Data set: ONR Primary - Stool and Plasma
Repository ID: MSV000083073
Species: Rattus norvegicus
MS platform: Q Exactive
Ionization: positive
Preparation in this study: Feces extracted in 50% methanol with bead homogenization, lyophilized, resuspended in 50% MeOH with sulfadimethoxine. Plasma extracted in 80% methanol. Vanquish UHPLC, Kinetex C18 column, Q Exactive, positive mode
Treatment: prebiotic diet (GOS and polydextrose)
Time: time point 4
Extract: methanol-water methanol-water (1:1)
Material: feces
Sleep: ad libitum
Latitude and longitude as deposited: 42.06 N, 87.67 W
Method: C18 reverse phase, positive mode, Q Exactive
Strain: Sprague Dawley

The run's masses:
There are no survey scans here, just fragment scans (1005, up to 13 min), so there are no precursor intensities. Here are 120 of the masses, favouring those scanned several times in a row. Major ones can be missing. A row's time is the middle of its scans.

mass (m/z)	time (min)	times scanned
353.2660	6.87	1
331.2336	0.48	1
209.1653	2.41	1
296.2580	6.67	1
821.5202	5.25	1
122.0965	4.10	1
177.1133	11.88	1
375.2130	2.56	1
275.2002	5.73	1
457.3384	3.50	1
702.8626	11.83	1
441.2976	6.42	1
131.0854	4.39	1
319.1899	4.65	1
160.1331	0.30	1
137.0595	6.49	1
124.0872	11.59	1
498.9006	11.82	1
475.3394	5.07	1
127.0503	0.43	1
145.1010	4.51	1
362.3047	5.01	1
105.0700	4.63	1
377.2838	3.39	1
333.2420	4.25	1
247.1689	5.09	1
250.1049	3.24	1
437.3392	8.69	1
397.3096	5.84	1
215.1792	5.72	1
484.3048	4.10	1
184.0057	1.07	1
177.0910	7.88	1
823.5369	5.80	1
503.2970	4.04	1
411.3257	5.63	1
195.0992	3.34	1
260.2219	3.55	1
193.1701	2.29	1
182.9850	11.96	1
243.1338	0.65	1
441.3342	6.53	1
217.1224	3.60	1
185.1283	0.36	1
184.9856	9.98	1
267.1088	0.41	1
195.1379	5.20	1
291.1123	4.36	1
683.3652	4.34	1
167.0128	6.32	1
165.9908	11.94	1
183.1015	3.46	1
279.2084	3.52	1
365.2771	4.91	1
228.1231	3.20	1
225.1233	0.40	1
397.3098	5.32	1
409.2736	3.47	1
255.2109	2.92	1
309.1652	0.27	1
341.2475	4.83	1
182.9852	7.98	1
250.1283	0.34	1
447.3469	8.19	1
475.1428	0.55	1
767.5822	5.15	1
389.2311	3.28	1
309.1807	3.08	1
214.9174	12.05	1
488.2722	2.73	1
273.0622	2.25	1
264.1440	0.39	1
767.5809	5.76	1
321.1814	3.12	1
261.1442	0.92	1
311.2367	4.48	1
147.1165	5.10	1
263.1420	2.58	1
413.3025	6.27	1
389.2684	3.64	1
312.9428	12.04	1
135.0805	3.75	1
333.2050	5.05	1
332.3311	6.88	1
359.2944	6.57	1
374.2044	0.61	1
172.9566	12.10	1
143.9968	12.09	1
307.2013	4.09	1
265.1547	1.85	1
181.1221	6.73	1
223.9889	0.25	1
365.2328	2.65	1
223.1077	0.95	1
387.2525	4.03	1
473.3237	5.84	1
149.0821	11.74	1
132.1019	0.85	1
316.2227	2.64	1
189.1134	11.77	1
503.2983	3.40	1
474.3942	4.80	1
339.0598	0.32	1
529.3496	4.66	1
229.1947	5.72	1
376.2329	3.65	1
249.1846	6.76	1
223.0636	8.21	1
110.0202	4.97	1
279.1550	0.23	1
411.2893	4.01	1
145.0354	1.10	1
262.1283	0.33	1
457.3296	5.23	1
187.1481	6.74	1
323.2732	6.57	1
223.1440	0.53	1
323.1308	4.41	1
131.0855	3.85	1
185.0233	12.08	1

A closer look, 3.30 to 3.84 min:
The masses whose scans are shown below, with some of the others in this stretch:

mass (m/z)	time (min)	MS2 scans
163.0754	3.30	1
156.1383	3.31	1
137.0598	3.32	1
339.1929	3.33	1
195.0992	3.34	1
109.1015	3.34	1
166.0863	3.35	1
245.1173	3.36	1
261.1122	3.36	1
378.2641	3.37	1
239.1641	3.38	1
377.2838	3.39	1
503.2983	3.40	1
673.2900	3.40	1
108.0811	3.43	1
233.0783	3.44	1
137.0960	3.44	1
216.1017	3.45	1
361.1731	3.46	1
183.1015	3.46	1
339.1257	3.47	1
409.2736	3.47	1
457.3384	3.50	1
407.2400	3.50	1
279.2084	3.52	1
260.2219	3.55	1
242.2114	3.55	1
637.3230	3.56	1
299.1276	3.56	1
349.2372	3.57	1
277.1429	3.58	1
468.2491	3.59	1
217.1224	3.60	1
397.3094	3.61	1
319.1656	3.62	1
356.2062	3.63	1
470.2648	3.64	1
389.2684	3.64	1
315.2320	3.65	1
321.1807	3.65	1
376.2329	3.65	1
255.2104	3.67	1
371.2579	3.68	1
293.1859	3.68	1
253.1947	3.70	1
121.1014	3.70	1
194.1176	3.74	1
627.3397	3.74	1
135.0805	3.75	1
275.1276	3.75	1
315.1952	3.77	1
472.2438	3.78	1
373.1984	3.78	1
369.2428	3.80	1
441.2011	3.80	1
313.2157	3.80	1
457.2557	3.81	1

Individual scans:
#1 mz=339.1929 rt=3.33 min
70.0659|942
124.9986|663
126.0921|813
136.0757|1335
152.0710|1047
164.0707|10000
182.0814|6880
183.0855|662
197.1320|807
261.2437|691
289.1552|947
The ion is C20H28NaO3+. This ion alone may not settle the call. Much of the strong signal is not assigned to this ion.

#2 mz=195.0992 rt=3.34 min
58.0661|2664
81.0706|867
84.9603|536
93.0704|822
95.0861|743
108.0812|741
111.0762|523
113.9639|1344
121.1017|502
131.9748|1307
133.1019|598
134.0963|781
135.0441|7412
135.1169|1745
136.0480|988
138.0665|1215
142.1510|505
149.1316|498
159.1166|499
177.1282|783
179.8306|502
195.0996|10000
Fragments with one fitting formula: 138.0665 C6H8N3O+, 95.0861 C7H11+, 81.0706 C6H9+. Formula: undetermined. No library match.

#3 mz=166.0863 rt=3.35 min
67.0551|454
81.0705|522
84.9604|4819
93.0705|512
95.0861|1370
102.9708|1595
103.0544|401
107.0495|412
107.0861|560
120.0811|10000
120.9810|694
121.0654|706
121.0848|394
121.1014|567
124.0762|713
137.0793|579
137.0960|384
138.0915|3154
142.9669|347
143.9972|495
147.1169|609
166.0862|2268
Mass differences fit CO to 138.0915, CH2O2 to 120.0811. Likely formula C9H11NO2 ([M+H]+, ion C9H12NO2+). Estimated probability 0.77.
Ranked candidates for C9H11NO2 [M+H]+: Phenylalanine, NC(Cc1ccccc1)C(=O)O, p=0.31 | something else, p=0.69

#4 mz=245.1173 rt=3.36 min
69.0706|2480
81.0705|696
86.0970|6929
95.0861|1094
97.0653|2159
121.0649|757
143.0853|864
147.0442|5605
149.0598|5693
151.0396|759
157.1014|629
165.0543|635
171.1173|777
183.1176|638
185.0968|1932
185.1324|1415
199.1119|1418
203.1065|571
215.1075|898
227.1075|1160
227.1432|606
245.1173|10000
Mass differences fit H2O to 227.1075, CH2O to 215.1075, CH2O2 to 199.1119, C2H4O2 to 185.0968. Fragments with one fitting formula: 171.1173 C13H15+, 143.0853 C11H11+, 97.0653 C6H9O+, 95.0861 C7H11+, 86.0970 C5H12N+. Commonly read as 86.0970 (leucine or isoleucine immonium), though other structures fit. Formula: undetermined. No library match.

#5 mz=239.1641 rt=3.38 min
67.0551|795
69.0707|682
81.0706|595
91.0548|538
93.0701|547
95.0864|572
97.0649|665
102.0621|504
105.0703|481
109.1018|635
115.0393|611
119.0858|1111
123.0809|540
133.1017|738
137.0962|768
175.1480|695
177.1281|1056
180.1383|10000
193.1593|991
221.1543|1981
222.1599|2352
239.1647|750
Mass differences fit H2O to 221.1543. The ion is C14H23O3+.

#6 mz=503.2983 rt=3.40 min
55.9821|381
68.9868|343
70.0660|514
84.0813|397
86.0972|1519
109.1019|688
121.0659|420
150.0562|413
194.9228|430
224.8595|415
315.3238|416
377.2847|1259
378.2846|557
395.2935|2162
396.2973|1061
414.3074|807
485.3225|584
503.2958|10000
Fragments with one fitting formula: 109.1019 C8H13+, 86.0972 C5H12N+, 84.0813 C5H10N+. Commonly read as 86.0972 (leucine or isoleucine immonium), 84.0813 (lysine or pipecolate immonium), though other structures fit. Formula: undetermined. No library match.

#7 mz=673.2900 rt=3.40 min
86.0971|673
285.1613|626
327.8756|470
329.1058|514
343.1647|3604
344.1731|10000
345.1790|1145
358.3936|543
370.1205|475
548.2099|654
Fragments with one fitting formula: 86.0971 C5H12N+. Ranked ion formulas (unconfirmed): C41H41N2O7+, score 0.25. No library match.

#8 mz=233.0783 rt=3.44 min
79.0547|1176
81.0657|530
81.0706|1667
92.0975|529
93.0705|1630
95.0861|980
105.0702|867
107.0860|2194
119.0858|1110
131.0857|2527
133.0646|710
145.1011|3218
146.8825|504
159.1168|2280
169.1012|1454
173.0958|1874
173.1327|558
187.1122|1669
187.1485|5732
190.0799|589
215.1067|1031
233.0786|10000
Likely formula C11H14O4 ([M+Na]+, ion C11H14NaO4+). Estimated probability 0.82.
Ranked candidates for C11H14O4 [M+Na]+: COc1ccc(CCC(=O)O)cc1OC, p=0.13 | something else, p=0.87

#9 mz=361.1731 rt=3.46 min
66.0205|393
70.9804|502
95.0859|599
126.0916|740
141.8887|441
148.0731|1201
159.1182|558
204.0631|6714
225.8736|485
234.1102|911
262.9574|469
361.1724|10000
Ion formula probably C17H26N2NaO5+. This scan alone may not settle the call. Estimated probability 0.72.

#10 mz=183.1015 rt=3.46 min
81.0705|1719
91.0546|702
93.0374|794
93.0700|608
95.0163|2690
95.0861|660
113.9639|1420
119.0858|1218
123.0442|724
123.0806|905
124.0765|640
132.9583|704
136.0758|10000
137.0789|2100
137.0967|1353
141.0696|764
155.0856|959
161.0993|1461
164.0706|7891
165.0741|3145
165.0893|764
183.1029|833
Mass differences fit CH2O2 to 137.0967, CH2O2 + H2O to 119.0858. Ion formula probably C10H15O3+. Much of the strong signal is not assigned to this ion.

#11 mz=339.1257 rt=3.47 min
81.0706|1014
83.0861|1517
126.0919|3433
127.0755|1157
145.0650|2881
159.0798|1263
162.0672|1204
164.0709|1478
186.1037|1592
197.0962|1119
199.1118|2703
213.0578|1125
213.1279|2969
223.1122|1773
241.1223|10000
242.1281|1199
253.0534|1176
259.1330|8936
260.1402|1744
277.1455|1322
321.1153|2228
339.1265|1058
Mass differences fit H2O to 321.1153. Fragments with one fitting formula: 127.0755 C7H11O2+, 126.0919 C7H12NO+, 83.0861 C6H11+, 81.0706 C6H9+. Formula: undetermined. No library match.

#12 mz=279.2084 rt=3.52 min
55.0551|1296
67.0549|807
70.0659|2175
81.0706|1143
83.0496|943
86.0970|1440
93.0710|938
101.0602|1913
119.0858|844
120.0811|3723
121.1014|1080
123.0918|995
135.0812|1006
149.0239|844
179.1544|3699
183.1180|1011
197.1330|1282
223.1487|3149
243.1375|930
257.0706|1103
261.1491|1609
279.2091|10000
Fragments with one fitting formula: 121.1014 C9H13+, 120.0811 C8H10N+, 101.0602 C5H9O2+, 86.0970 C5H12N+, 70.0659 C4H8N+. Commonly read as 120.0811 (phenylalanine immonium), 86.0970 (leucine or isoleucine immonium), 70.0659 (proline immonium), though other structures fit. Formula: undetermined. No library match.

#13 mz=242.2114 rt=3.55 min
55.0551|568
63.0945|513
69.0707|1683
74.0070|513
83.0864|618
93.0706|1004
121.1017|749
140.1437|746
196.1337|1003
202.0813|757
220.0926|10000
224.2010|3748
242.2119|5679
Mass differences fit H2O to 224.2010. The ion is C14H28NO2+.

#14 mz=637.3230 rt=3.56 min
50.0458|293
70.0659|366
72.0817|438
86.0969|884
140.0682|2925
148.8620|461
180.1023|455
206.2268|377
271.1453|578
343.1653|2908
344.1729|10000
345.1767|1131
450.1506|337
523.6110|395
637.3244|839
Likely formula C17H22N2O4 ([2M+H]+, ion C34H45N4O8+). This ion alone may not settle the call. Estimated probability 0.72.

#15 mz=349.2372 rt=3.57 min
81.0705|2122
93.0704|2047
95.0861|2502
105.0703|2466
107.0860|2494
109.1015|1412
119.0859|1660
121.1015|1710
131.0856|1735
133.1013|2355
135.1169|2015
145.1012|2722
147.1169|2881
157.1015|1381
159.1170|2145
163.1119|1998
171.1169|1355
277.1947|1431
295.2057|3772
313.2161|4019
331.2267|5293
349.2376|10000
Mass differences fit H2O to 331.2267, 2 H2O to 313.2161, 3 H2O to 295.2057. [M+H]+ of C21H32O4; a weak lead is Alfadolone, CC12CC(=O)C3C(CCC4CC(O)CCC43C)C1CCC2C(=O)CO or something close to it. Estimated probability 0.69.
Ranked candidates for C21H32O4 [M+H]+: Alfadolone, CC12CC(=O)C3C(CCC4CC(O)CCC43C)C1CCC2C(=O)CO, p=0.30 | CC(=O)C1(O)CCC2C3CCC4CC(O)CCC4(C)C3C(=O)CC21C, p=0.20 | CC(=O)C1CCC2C3CCC4CC(O)C(O)CC4(C)C3C(=O)CC12C, p=0.07 | something else, p=0.43

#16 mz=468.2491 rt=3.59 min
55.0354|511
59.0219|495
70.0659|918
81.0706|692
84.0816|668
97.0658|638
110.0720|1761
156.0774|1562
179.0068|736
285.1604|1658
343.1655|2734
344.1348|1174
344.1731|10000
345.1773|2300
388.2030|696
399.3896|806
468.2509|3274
Ion formula probably C26H34N3O5+. May be an in-source fragment. Estimated probability 0.71.

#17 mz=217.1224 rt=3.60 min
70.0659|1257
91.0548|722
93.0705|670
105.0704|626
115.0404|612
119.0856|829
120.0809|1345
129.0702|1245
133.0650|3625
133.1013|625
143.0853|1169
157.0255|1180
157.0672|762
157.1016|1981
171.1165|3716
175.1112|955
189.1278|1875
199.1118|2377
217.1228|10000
Mass differences fit H2O to 199.1118, CO to 189.1278, CH2O2 to 171.1165, C2H4O2 to 157.1016. Fragments with one fitting formula: 157.1016 C12H13+, 143.0853 C11H11+, 129.0702 C10H9+, 119.0856 C9H11+, 91.0548 C7H7+. Commonly read as 91.0548 (benzyl or tropylium), though other structures fit. Formula: undetermined. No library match.

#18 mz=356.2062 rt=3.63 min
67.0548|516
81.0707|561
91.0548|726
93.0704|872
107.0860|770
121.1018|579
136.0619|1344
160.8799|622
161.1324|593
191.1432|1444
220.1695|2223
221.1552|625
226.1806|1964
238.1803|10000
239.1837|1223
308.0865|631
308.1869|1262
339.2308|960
Likely formula C18H29NO6 ([M+H]+, ion C18H30NO6+). Estimated probability 0.71.

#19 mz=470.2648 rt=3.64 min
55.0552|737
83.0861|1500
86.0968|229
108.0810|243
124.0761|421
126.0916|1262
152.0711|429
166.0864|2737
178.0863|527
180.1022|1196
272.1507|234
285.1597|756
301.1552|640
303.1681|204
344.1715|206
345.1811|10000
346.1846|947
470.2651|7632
Ion formula probably C26H36N3O5+. May be an in-source fragment. Estimated probability 0.85.

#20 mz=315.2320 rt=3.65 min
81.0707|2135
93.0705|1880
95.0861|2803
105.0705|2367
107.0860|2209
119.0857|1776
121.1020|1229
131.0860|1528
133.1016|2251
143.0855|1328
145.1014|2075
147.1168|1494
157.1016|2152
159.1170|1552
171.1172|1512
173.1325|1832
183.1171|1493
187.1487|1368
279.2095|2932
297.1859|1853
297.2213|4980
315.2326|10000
Mass differences fit H2O to 297.2213. Fragments with one fitting formula: 157.1016 C12H13+, 133.1016 C10H13+, 107.0860 C8H11+, 105.0705 C8H9+, 95.0861 C7H11+. Formula: undetermined. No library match.

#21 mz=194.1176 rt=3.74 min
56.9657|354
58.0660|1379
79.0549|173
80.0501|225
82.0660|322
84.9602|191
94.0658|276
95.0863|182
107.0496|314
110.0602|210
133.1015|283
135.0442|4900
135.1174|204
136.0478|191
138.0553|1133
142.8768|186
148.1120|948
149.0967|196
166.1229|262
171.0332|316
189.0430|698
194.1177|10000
Mass differences fit CH2O2 to 148.1120, C4H8 to 138.0553, C3H9N to 135.0442. Likely formula C11H15NO2 ([M+H]+, ion C11H16NO2+). Estimated probability 0.82.
Ranked candidates for C11H15NO2 [M+H]+: 2-phenyl-2-(propylamino)acetic acid, CCCNC(C(=O)O)c1ccccc1, p=0.06 | 2-phenyl-2-(propan-2-ylamino)acetic acid, CC(C)NC(C(=O)O)c1ccccc1, p=0.04 | something else, p=0.90

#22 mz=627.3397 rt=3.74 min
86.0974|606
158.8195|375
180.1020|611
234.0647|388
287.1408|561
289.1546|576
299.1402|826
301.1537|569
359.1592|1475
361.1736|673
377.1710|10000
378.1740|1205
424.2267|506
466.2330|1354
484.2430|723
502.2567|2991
Ion formula probably C33H47N4O8+. Estimated probability 0.63.

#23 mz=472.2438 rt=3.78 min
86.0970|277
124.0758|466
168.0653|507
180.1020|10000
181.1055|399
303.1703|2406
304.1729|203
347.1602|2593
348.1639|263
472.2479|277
Ion formula probably C25H34N3O6+. This ion alone may not settle the call. Estimated probability 0.58.

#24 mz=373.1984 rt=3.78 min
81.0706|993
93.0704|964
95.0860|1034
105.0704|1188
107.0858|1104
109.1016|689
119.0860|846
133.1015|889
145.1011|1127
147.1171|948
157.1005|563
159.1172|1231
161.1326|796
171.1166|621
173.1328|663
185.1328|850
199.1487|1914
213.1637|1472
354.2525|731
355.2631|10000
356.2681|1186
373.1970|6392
Fragments with one fitting formula: 159.1172 C12H15+, 145.1011 C11H13+, 107.0858 C8H11+, 105.0704 C8H9+, 95.0860 C7H11+. Formula: undetermined. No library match.

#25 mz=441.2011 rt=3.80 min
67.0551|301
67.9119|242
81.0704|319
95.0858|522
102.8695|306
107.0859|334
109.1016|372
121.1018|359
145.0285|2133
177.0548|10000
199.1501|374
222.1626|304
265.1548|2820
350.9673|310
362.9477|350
Likely Diferuloyl putrescine, COc1cc(C=CC(=O)NCCCCNC(=O)C=Cc2ccc(O)c(OC)c2)ccc1O (C24H28N2O6, [M+H]+). Estimated probability 0.82.
Ranked candidates for C24H28N2O6 [M+H]+: Diferuloyl putrescine, COc1cc(C=CC(=O)NCCCCNC(=O)C=Cc2ccc(O)c(OC)c2)ccc1O, p=0.82 | something else, p=0.18

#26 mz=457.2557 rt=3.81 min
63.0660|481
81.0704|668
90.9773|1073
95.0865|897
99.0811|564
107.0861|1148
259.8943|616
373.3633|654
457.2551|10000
Ion formula probably C25H38NaO6+. This ion alone may not settle the call. Estimated probability 0.68.

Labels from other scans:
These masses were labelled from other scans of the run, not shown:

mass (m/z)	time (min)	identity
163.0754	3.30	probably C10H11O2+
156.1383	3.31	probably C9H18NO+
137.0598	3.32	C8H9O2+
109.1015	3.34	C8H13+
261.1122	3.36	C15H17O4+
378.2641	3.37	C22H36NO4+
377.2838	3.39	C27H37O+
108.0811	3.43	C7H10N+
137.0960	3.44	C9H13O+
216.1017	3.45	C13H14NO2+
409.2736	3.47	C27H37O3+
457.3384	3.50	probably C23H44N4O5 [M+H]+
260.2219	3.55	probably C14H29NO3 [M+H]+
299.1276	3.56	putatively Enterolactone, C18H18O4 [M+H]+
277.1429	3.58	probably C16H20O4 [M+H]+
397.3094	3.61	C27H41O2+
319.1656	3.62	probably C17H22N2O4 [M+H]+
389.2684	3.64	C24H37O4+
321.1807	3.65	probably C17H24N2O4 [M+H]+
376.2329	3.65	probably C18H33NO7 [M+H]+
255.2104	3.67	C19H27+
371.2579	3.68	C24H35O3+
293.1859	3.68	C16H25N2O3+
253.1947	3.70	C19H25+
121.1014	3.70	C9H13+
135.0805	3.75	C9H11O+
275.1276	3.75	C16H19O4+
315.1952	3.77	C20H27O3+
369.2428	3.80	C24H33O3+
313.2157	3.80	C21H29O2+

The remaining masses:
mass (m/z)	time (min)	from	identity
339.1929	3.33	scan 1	probably C20H28NaO3+ (the spectrum may be mixed)
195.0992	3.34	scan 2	unknown
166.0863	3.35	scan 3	probably C9H11NO2 [M+H]+
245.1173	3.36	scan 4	unknown
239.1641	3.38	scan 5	probably C14H23O3+
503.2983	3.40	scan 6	unknown
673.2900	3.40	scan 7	unknown
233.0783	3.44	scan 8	probably C11H14O4 [M+Na]+
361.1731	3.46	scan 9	tentatively C17H26N2NaO5+
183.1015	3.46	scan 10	tentatively C10H15O3+ (the spectrum may be mixed)
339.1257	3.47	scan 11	unknown
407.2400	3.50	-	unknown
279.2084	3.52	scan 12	unknown
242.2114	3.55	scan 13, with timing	probably [M+H-H2O]+ of the molecule that gives 260.2219 (C14H29NO3)
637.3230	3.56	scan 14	probably C17H22N2O4 [2M+H]+
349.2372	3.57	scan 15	tentatively Alfadolone or an isomer, C21H32O4 [M+H]+
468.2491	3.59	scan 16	tentatively C26H34N3O5+
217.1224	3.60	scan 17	unknown
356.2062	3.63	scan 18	probably C18H29NO6 [M+H]+
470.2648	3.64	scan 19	tentatively C26H36N3O5+
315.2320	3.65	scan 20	unknown
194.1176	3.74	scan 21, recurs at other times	probably C11H15NO2 [M+H]+ (perhaps background, or a peak's tail)
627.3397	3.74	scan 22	tentatively C33H47N4O8+
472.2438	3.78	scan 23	tentatively C25H34N3O6+
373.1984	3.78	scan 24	unknown
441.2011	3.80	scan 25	likely Diferuloyl putrescine, C24H28N2O6 [M+H]+
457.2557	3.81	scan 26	tentatively C25H38NaO6+

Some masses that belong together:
- At 3.55 min, 2 masses probably come from one molecule, C14H29NO3: 260.2219 [M+H]+ and 242.2114 [M+H-H2O]+.